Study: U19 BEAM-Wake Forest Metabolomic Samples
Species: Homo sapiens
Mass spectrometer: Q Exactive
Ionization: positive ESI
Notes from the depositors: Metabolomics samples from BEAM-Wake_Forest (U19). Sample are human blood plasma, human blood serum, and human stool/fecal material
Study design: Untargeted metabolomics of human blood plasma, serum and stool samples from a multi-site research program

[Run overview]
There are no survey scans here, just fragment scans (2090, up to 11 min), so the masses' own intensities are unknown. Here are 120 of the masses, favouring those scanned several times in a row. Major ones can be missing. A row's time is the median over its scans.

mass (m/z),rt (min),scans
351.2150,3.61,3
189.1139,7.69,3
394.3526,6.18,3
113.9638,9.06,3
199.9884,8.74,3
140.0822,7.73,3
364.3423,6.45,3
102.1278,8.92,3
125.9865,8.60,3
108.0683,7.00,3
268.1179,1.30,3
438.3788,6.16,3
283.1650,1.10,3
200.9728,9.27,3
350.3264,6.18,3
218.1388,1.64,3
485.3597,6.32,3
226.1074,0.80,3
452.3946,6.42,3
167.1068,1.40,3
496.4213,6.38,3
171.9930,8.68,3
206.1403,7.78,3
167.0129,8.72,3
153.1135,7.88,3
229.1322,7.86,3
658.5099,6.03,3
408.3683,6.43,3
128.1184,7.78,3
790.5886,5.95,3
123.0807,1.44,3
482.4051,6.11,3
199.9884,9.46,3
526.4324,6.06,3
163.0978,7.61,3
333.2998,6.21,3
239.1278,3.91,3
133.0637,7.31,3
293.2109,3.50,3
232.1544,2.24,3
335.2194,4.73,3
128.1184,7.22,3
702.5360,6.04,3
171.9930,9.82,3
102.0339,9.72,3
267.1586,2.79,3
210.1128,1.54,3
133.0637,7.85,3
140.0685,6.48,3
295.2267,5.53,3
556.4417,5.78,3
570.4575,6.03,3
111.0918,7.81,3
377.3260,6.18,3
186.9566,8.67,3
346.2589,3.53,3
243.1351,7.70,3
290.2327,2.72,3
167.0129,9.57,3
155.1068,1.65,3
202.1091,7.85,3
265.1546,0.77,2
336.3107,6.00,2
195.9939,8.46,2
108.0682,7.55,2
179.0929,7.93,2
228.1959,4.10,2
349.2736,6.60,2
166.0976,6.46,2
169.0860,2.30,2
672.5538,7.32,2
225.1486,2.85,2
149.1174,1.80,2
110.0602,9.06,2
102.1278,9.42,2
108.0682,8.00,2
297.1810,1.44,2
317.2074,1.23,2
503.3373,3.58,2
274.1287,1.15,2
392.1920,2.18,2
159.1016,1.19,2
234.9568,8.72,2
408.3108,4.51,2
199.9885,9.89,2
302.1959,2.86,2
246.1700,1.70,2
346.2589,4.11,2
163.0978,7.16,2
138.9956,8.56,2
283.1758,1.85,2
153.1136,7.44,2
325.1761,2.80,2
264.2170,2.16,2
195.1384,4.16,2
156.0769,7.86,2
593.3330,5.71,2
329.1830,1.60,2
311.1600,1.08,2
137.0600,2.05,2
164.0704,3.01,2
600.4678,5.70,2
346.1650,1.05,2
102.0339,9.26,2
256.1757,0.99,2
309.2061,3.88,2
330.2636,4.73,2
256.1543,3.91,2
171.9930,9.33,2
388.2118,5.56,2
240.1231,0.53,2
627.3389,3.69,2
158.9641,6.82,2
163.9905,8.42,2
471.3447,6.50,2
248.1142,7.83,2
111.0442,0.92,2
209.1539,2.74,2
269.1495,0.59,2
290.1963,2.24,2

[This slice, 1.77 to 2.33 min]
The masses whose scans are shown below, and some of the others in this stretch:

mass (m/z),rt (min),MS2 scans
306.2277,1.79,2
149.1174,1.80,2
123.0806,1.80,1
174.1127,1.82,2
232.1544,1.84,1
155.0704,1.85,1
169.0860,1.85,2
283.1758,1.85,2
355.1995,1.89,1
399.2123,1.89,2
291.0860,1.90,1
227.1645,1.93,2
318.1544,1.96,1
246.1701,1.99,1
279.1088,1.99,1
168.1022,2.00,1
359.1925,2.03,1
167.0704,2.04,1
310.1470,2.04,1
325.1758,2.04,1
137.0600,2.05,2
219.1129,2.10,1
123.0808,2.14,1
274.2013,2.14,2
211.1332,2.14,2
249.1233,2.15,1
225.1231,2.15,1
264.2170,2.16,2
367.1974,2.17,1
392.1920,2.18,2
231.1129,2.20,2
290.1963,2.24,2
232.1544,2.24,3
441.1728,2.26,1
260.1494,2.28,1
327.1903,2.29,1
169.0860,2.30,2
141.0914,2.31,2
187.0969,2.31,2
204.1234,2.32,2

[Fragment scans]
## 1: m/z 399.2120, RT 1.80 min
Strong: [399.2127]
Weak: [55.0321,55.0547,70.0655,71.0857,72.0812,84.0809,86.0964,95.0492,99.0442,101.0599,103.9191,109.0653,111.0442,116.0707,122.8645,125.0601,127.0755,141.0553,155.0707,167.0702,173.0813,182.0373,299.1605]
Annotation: Tentative formulas, best first: C19H31N2O7+, score 0.24. Small ions: 173.0813 C8H13O4+, 155.0707 C8H11O3+, 141.0553 C7H9O3+, 127.0755 C7H11O2+, 125.0601 C7H9O2+, 116.0707 C5H10NO2+, 111.0442 C6H7O2+, 109.0653 C7H9O+, 101.0599 C5H9O2+, 99.0442 C5H7O2+, 95.0492 C6H7O+, 86.0964 C5H12N+, 84.0809 C5H10N+, 72.0812 C4H10N+, 71.0857 C5H11+, 70.0655 C4H8N+, 55.0547 C4H7+. Possible markers: 86.0964 (leucine or isoleucine immonium), 84.0809 (lysine or pipecolate immonium), 70.0655 (proline immonium).

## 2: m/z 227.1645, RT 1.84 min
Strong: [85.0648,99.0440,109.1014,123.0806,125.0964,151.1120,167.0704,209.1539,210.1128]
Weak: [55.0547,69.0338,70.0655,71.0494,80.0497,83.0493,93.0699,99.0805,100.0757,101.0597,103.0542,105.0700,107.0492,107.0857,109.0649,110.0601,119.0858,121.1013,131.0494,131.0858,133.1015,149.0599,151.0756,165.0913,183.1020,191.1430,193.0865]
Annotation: Best ion formula, uncertain: C13H23O3+.
Assigned peaks:
  209.1539 C13H21O2+ loss of H2O
  191.1430 C13H19O+ loss of 2 H2O
  183.1020 C10H15O3+ loss of C3H8
  165.0913 C10H13O2+
  151.1120 C10H15O+ loss of C3H8O2
  133.1015 C10H13+
  131.0858 C10H11+
  125.0964 C8H13O+
  123.0806 C8H11O+
  121.1013 C9H13+
  119.0858 C9H11+
  109.1014 C8H13+
  109.0649 C7H9O+
  107.0857 C8H11+
  107.0492 C7H7O+
  105.0700 C8H9+
  103.0542 C8H7+
  101.0597 C5H9O2+
  99.0805 C6H11O+
  99.0440 C5H7O2+
  93.0699 C7H9+
  85.0648 C5H9O+
  83.0493 C5H7O+
  71.0494 C4H7O+
  69.0338 C4H5O+
  55.0547 C4H7+

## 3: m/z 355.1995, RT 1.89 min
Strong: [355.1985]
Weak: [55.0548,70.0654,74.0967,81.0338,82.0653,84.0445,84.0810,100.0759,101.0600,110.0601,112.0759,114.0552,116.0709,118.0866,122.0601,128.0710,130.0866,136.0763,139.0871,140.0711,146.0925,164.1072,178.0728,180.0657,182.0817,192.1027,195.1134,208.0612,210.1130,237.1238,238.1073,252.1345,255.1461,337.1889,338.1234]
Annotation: Tentative formulas, best first: C14H32N2O6P+, score 0.37; C19H28N2NaO3+, score 0.10. Losses from the precursor: H2O to 337.1889. Small ions: 164.1072 C10H14NO+, 146.0925 C5H12N3O2+, 140.0711 C7H10NO2+, 139.0871 C7H11N2O+, 136.0763 C8H10NO+, 130.0866 C6H12NO2+, 128.0710 C6H10NO2+, 122.0601 C7H8NO+, 118.0866 C5H12NO2+, 116.0709 C5H10NO2+, 114.0552 C5H8NO2+, 112.0759 C6H10NO+, 110.0601 C6H8NO+, 101.0600 C5H9O2+, 100.0759 C5H10NO+, 84.0810 C5H10N+, 84.0445 C4H6NO+, 82.0653 C5H8N+, 81.0338 C5H5O+, 74.0967 C4H12N+, 70.0654 C4H8N+. Possible markers: 84.0810 (lysine or pipecolate immonium), 84.0445 (glutamate or glutamine fragment), 70.0654 (proline immonium).

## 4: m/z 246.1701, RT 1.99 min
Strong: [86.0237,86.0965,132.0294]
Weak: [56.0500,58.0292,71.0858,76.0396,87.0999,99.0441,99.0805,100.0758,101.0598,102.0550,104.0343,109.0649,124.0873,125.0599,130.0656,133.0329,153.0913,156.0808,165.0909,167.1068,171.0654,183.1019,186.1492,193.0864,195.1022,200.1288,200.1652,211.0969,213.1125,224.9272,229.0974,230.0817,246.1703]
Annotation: Best ion formula, uncertain: C12H24NO4+.
Assigned peaks:
  246.1703 C12H24NO4+ (precursor)
  200.1288 C10H18NO3+ loss of C2H6O
  183.1019 C10H15O3+
  132.0294 C4H6NO4+
  104.0343 C3H6NO3+
  102.0550 C4H8NO2+
  100.0758 C5H10NO+
  99.0805 C6H11O+
  86.0965 C5H12N+
  86.0237 C3H4NO2+
  71.0858 C5H11+

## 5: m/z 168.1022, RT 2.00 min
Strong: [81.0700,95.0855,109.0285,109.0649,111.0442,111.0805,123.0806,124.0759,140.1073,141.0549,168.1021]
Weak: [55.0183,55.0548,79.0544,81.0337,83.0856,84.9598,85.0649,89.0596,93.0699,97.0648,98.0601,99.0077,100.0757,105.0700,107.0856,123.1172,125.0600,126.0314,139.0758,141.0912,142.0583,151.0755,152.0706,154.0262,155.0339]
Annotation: Ion formula C9H14NO2+; adduct and structure open.
Assigned peaks:
  168.1021 C9H14NO2+ (precursor)
  152.0706 C8H10NO2+ loss of CH4
  151.0755 C9H11O2+ loss of NH3
  141.0912 C8H13O2+ loss of HCN
  140.1073 C8H14NO+ loss of CO
  139.0758 C8H11O2+ loss of CH3N
  125.0600 C7H9O2+ loss of C2H5N
  124.0759 C7H10NO+ loss of C2H4O
  123.0806 C8H11O+ loss of CH3NO
  111.0805 C7H11O+ loss of C2H3NO
  111.0442 C6H7O2+ loss of C3H7N
  109.0649 C7H9O+ loss of C2H5NO
  109.0285 C6H5O2+ loss of C3H9N
  107.0856 C8H11+ loss of CH3NO2
  105.0700 C8H9+ loss of CH5NO2
  100.0757 C5H10NO+ loss of C4H4O
  98.0601 C5H8NO+ loss of C4H6O
  97.0648 C6H9O+ loss of C3H5NO
  95.0855 C7H11+ loss of C2H3NO2
  93.0699 C7H9+ loss of C2H5NO2
  85.0649 C5H9O+ loss of C4H5NO
  83.0856 C6H11+ loss of C3H3NO2
  81.0700 C6H9+ loss of C3H5NO2
  81.0337 C5H5O+ loss of C4H9NO
  79.0544 C6H7+ loss of C3H7NO2
  55.0548 C4H7+
  55.0183 C3H3O+
Structure candidates for C9H13NO2 [M+H]+, most likely first:
  Azaspirodecanedione, O=C1CC2(CCCC2)CC(=O)N1 28%
  not listed 72%

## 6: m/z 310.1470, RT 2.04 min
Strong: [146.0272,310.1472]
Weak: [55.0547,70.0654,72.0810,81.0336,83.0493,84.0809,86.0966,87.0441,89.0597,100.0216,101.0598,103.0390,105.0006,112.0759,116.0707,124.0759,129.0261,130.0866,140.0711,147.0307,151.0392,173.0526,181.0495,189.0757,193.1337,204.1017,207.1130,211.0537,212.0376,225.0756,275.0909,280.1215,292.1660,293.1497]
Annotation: Tentative formulas, best first: C16H24NO3S+, score 0.21. Small ions: 130.0866 C6H12NO2+, 116.0707 C5H10NO2+, 101.0598 C5H9O2+, 89.0597 C4H9O2+, 87.0441 C4H7O2+, 84.0809 C5H10N+, 83.0493 C5H7O+, 70.0654 C4H8N+. Possible markers: 84.0809 (lysine or pipecolate immonium).

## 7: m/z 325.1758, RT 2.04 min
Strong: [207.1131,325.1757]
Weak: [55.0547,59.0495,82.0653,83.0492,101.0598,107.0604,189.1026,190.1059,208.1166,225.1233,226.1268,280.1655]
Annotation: Tentative formulas, best first: C16H25N2O5+, score 0.86. If right, neutral C16H24N2O5, [M+H]+. If C16H25N2O5+: fragment formulas: 225.1233 C11H17N2O3+, 207.1131 C11H15N2O2+, 189.1026 C11H13N2O+, 107.0604 C6H7N2+, 101.0598 C5H9O2+, 55.0547 C4H7+.

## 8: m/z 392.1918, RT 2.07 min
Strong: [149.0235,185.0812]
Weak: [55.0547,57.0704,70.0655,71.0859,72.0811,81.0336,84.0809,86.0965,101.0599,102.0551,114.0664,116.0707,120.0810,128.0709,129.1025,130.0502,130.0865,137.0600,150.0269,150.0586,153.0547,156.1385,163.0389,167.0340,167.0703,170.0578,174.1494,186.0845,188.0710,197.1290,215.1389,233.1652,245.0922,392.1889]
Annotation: C17H30NO9+; most likely C17H26O9 as [M+NH4]+. No structure assigned.
Assigned peaks:
  392.1889 C17H30NO9+ (precursor)
  185.0812 C9H13O4+
  167.0340 C8H7O4+
  156.1385 C9H18NO+
  153.0547 C8H9O3+
  149.0235 C8H5O3+
  81.0336 C5H5O+
  71.0859 C5H11+
  57.0704 C4H9+

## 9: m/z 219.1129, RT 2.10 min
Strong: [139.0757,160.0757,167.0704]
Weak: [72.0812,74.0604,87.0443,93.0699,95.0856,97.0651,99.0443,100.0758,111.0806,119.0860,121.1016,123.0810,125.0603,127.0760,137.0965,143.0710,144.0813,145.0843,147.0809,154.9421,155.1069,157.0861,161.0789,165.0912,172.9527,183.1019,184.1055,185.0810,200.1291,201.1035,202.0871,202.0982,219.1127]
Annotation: Tentatively N-Acetylserotonin, CC(=O)NCCc1c[nH]c2ccc(O)cc12 or a related isomer (C12H14N2O2, [M+H]+).
Assigned peaks:
  219.1127 C12H15N2O2+ (precursor)
  202.0871 C12H12NO2+ loss of NH3
  165.0912 C10H13O2+ loss of C2H2N2
  160.0757 C10H10NO+ loss of C2H5NO
  139.0757 C8H11O2+ loss of C4H4N2
  137.0965 C9H13O+ loss of C3H2N2O
  125.0603 C7H9O2+ loss of C5H6N2
  111.0806 C7H11O+
  99.0443 C5H7O2+
  95.0856 C7H11+
  93.0699 C7H9+
  87.0443 C4H7O2+
Structure candidates for C12H14N2O2 [M+H]+, most likely first:
  N-Acetylserotonin, CC(=O)NCCc1c[nH]c2ccc(O)cc12 13%
  not listed 87%

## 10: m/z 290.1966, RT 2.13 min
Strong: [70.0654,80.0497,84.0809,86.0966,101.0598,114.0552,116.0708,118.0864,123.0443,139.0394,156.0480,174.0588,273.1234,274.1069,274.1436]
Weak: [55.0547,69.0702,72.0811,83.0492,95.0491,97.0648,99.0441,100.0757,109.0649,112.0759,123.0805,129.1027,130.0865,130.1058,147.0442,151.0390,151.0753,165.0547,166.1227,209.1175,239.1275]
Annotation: Best ion formula, uncertain: C14H28NO5+. This scan alone may not settle the call.
Assigned peaks:
  209.1175 C12H17O3+
  151.0753 C9H11O2+
  151.0390 C8H7O3+
  147.0442 C9H7O2+
  139.0394 C7H7O3+
  130.0865 C6H12NO2+
  123.0805 C8H11O+
  123.0443 C7H7O2+
  118.0864 C5H12NO2+
  116.0708 C5H10NO2+
  114.0552 C5H8NO2+
  112.0759 C6H10NO+
  109.0649 C7H9O+
  101.0598 C5H9O2+
  100.0757 C5H10NO+
  99.0441 C5H7O2+
  97.0648 C6H9O+
  95.0491 C6H7O+
  86.0966 C5H12N+
  84.0809 C5H10N+
  83.0492 C5H7O+
  80.0497 C5H6N+
  72.0811 C4H10N+
  70.0654 C4H8N+
  69.0702 C5H9+
  55.0547 C4H7+

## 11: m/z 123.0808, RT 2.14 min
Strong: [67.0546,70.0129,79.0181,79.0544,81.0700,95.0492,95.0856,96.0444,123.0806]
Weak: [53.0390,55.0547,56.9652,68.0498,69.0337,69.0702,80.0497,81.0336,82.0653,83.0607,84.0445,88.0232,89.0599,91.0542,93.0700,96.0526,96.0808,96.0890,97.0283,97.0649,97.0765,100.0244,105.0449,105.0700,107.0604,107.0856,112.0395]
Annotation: C8H11O+; most likely C8H10O as [M+H]+. No structure assigned.
Assigned peaks:
  123.0806 C8H11O+ (precursor)
  105.0700 C8H9+ loss of H2O
  97.0649 C6H9O+ loss of C2H2
  95.0856 C7H11+ loss of CO
  95.0492 C6H7O+ loss of C2H4
  93.0700 C7H9+ loss of CH2O
  91.0542 C7H7+ loss of CH4O
  81.0700 C6H9+ loss of C2H2O
  81.0336 C5H5O+ loss of C3H6
  79.0544 C6H7+ loss of C2H4O
  79.0181 C5H3O+ loss of C3H8
  69.0702 C5H9+ loss of C3H2O
  69.0337 C4H5O+ loss of C4H6
  67.0546 C5H7+ loss of C3H4O
  55.0547 C4H7+ loss of C4H4O
  53.0390 C4H5+ loss of C4H6O
Structure candidates for C8H10O [M+H]+, most likely first:
  1-Phenylethanol, CC(O)c1ccccc1 12%
  2-Phenylethanol, OCCc1ccccc1 5%
  2-Methylbenzyl alcohol, Cc1ccccc1CO 5%
  not listed 78%

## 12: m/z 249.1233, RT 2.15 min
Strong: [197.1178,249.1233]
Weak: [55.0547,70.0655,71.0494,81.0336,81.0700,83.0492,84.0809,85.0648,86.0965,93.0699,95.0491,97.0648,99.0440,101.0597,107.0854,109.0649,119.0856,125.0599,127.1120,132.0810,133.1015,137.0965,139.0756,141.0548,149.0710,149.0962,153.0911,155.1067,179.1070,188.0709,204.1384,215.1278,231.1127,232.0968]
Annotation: Best ion formula, uncertain: C13H17N2O3+.
Assigned peaks:
  249.1233 C13H17N2O3+ (precursor)
  232.0968 C13H14NO3+ loss of NH3
  231.1127 C13H15N2O2+ loss of H2O
  188.0709 C11H10NO2+ loss of C2H7NO
  179.1070 C11H15O2+ loss of C2H2N2O
  155.1067 C9H15O2+ loss of C4H2N2O
  153.0911 C9H13O2+ loss of C4H4N2O
  149.0962 C10H13O+
  149.0710 C8H9N2O+
  141.0548 C7H9O3+
  139.0756 C8H11O2+
  137.0965 C9H13O+
  133.1015 C10H13+
  132.0810 C9H10N+
  125.0599 C7H9O2+
  119.0856 C9H11+
  109.0649 C7H9O+
  107.0854 C8H11+
  101.0597 C5H9O2+
  99.0440 C5H7O2+
  97.0648 C6H9O+
  95.0491 C6H7O+
  93.0699 C7H9+
  86.0965 C5H12N+
  85.0648 C5H9O+
  84.0809 C5H10N+
  83.0492 C5H7O+
  81.0700 C6H9+
  81.0336 C5H5O+
  71.0494 C4H7O+
  70.0655 C4H8N+
  55.0547 C4H7+

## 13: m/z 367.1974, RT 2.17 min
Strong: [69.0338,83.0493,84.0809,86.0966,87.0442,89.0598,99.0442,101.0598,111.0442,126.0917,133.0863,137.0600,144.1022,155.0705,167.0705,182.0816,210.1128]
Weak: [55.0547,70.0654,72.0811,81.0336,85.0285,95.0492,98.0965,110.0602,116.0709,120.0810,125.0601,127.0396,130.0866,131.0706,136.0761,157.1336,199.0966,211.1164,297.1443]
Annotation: Best ion formula, uncertain: C17H27N4O5+. Another ion of the same compound would help confirm this.
Assigned peaks:
  297.1443 C14H21N2O5+ loss of C3H6N2
  210.1128 C11H16NO3+
  199.0966 C10H15O4+
  182.0816 C9H12NO3+
  167.0705 C9H11O3+
  157.1336 C8H17N2O+
  155.0705 C8H11O3+
  144.1022 C7H14NO2+
  137.0600 C8H9O2+
  136.0761 C8H10NO+
  131.0706 C6H11O3+
  130.0866 C6H12NO2+
  127.0396 C6H7O3+
  126.0917 C7H12NO+
  125.0601 C7H9O2+
  120.0810 C8H10N+
  116.0709 C5H10NO2+
  111.0442 C6H7O2+
  110.0602 C6H8NO+
  101.0598 C5H9O2+
  99.0442 C5H7O2+
  98.0965 C6H12N+
  95.0492 C6H7O+
  87.0442 C4H7O2+
  86.0966 C5H12N+
  85.0285 C4H5O2+
  84.0809 C5H10N+
  83.0493 C5H7O+
  81.0336 C5H5O+
  72.0811 C4H10N+
  70.0654 C4H8N+
  69.0338 C4H5O+
  55.0547 C4H7+

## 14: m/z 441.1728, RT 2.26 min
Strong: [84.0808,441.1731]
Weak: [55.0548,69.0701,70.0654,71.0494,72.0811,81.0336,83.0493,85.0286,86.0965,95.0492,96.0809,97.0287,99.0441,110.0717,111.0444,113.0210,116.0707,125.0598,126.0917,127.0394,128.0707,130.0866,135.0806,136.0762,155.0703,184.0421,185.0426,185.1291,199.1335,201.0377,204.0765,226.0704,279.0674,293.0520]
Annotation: Tentative formulas, best first: C17H25N6O8+, score 0.18. Small ions: 155.0703 C8H11O3+, 136.0762 C8H10NO+, 135.0806 C9H11O+, 130.0866 C6H12NO2+, 128.0707 C6H10NO2+, 127.0394 C6H7O3+, 126.0917 C7H12NO+, 125.0598 C7H9O2+, 116.0707 C5H10NO2+, 111.0444 C6H7O2+, 110.0717 C5H8N3+, 99.0441 C5H7O2+, 97.0287 C5H5O2+, 96.0809 C6H10N+, 95.0492 C6H7O+, 86.0965 C5H12N+, 85.0286 C4H5O2+, 84.0808 C5H10N+, 83.0493 C5H7O+, 81.0336 C5H5O+, 72.0811 C4H10N+, 71.0494 C4H7O+, 70.0654 C4H8N+, 69.0701 C5H9+, 55.0548 C4H7+. Possible markers: 136.0762 (tyrosine immonium), 110.0717 (histidine immonium), 86.0965 (leucine or isoleucine immonium).

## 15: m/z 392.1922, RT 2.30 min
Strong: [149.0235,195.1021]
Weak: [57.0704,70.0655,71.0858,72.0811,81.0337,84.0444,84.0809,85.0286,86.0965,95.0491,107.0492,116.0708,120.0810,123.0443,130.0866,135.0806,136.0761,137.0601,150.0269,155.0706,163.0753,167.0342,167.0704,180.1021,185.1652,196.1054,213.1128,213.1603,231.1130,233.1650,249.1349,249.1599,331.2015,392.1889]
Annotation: C17H30NO9+; most likely C17H26O9 as [M+NH4]+. No structure assigned.
Assigned peaks:
  392.1889 C17H30NO9+ (precursor)
  195.1021 C11H15O3+
  167.0704 C9H11O3+
  163.0753 C10H11O2+
  149.0235 C8H5O3+
  107.0492 C7H7O+
Structure candidates for C17H26O9 [M+NH4]+, most likely first:
  CCC(O)c1cc(OC)c(OC2OC(CO)C(O)C(O)C2O)c(OC)c1 26%
  not listed 74%

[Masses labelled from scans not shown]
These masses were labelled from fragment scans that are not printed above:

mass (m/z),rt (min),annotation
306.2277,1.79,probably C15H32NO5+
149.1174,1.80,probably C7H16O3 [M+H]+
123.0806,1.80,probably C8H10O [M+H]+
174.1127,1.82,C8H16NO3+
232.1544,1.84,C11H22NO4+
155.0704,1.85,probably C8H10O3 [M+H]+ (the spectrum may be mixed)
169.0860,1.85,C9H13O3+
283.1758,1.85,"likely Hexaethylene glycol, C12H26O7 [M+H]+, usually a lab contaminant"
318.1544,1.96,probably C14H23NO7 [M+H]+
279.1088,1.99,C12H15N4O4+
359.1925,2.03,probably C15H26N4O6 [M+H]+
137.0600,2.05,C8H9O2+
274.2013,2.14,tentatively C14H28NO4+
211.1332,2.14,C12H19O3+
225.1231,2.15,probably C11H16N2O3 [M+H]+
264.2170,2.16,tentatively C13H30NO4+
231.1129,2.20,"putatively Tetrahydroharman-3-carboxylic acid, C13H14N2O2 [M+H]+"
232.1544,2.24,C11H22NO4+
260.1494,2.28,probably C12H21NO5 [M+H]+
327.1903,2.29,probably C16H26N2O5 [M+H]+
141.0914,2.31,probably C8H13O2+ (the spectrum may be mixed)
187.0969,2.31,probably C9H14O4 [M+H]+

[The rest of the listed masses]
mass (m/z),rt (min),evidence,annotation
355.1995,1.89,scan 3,unlabelled
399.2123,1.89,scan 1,unlabelled
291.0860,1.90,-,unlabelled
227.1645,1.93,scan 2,tentatively C13H23O3+
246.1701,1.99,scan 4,tentatively C12H24NO4+
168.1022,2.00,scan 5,C9H14NO2+
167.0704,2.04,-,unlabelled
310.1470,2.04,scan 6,unlabelled
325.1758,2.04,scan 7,unlabelled
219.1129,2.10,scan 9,"tentatively N-Acetylserotonin or an isomer, C12H14N2O2 [M+H]+"
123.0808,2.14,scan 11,probably C8H10O [M+H]+
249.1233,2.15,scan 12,tentatively C13H17N2O3+
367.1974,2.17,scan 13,tentatively C17H27N4O5+
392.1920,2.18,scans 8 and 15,probably C17H26O9 [M+NH4]+
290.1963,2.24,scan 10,tentatively C14H28NO5+
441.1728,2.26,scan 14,unlabelled
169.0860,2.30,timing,probably [M+H-H2O]+ of the molecule that gives 187.0969 (C9H14O4)
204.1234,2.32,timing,probably [M+NH4]+ of the molecule that gives 187.0969 (C9H14O4)

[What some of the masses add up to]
- At 2.31 min, 3 masses probably come from one molecule, C9H14O4: 187.0969 [M+H]+, 204.1234 [M+NH4]+ and 169.0860 [M+H-H2O]+.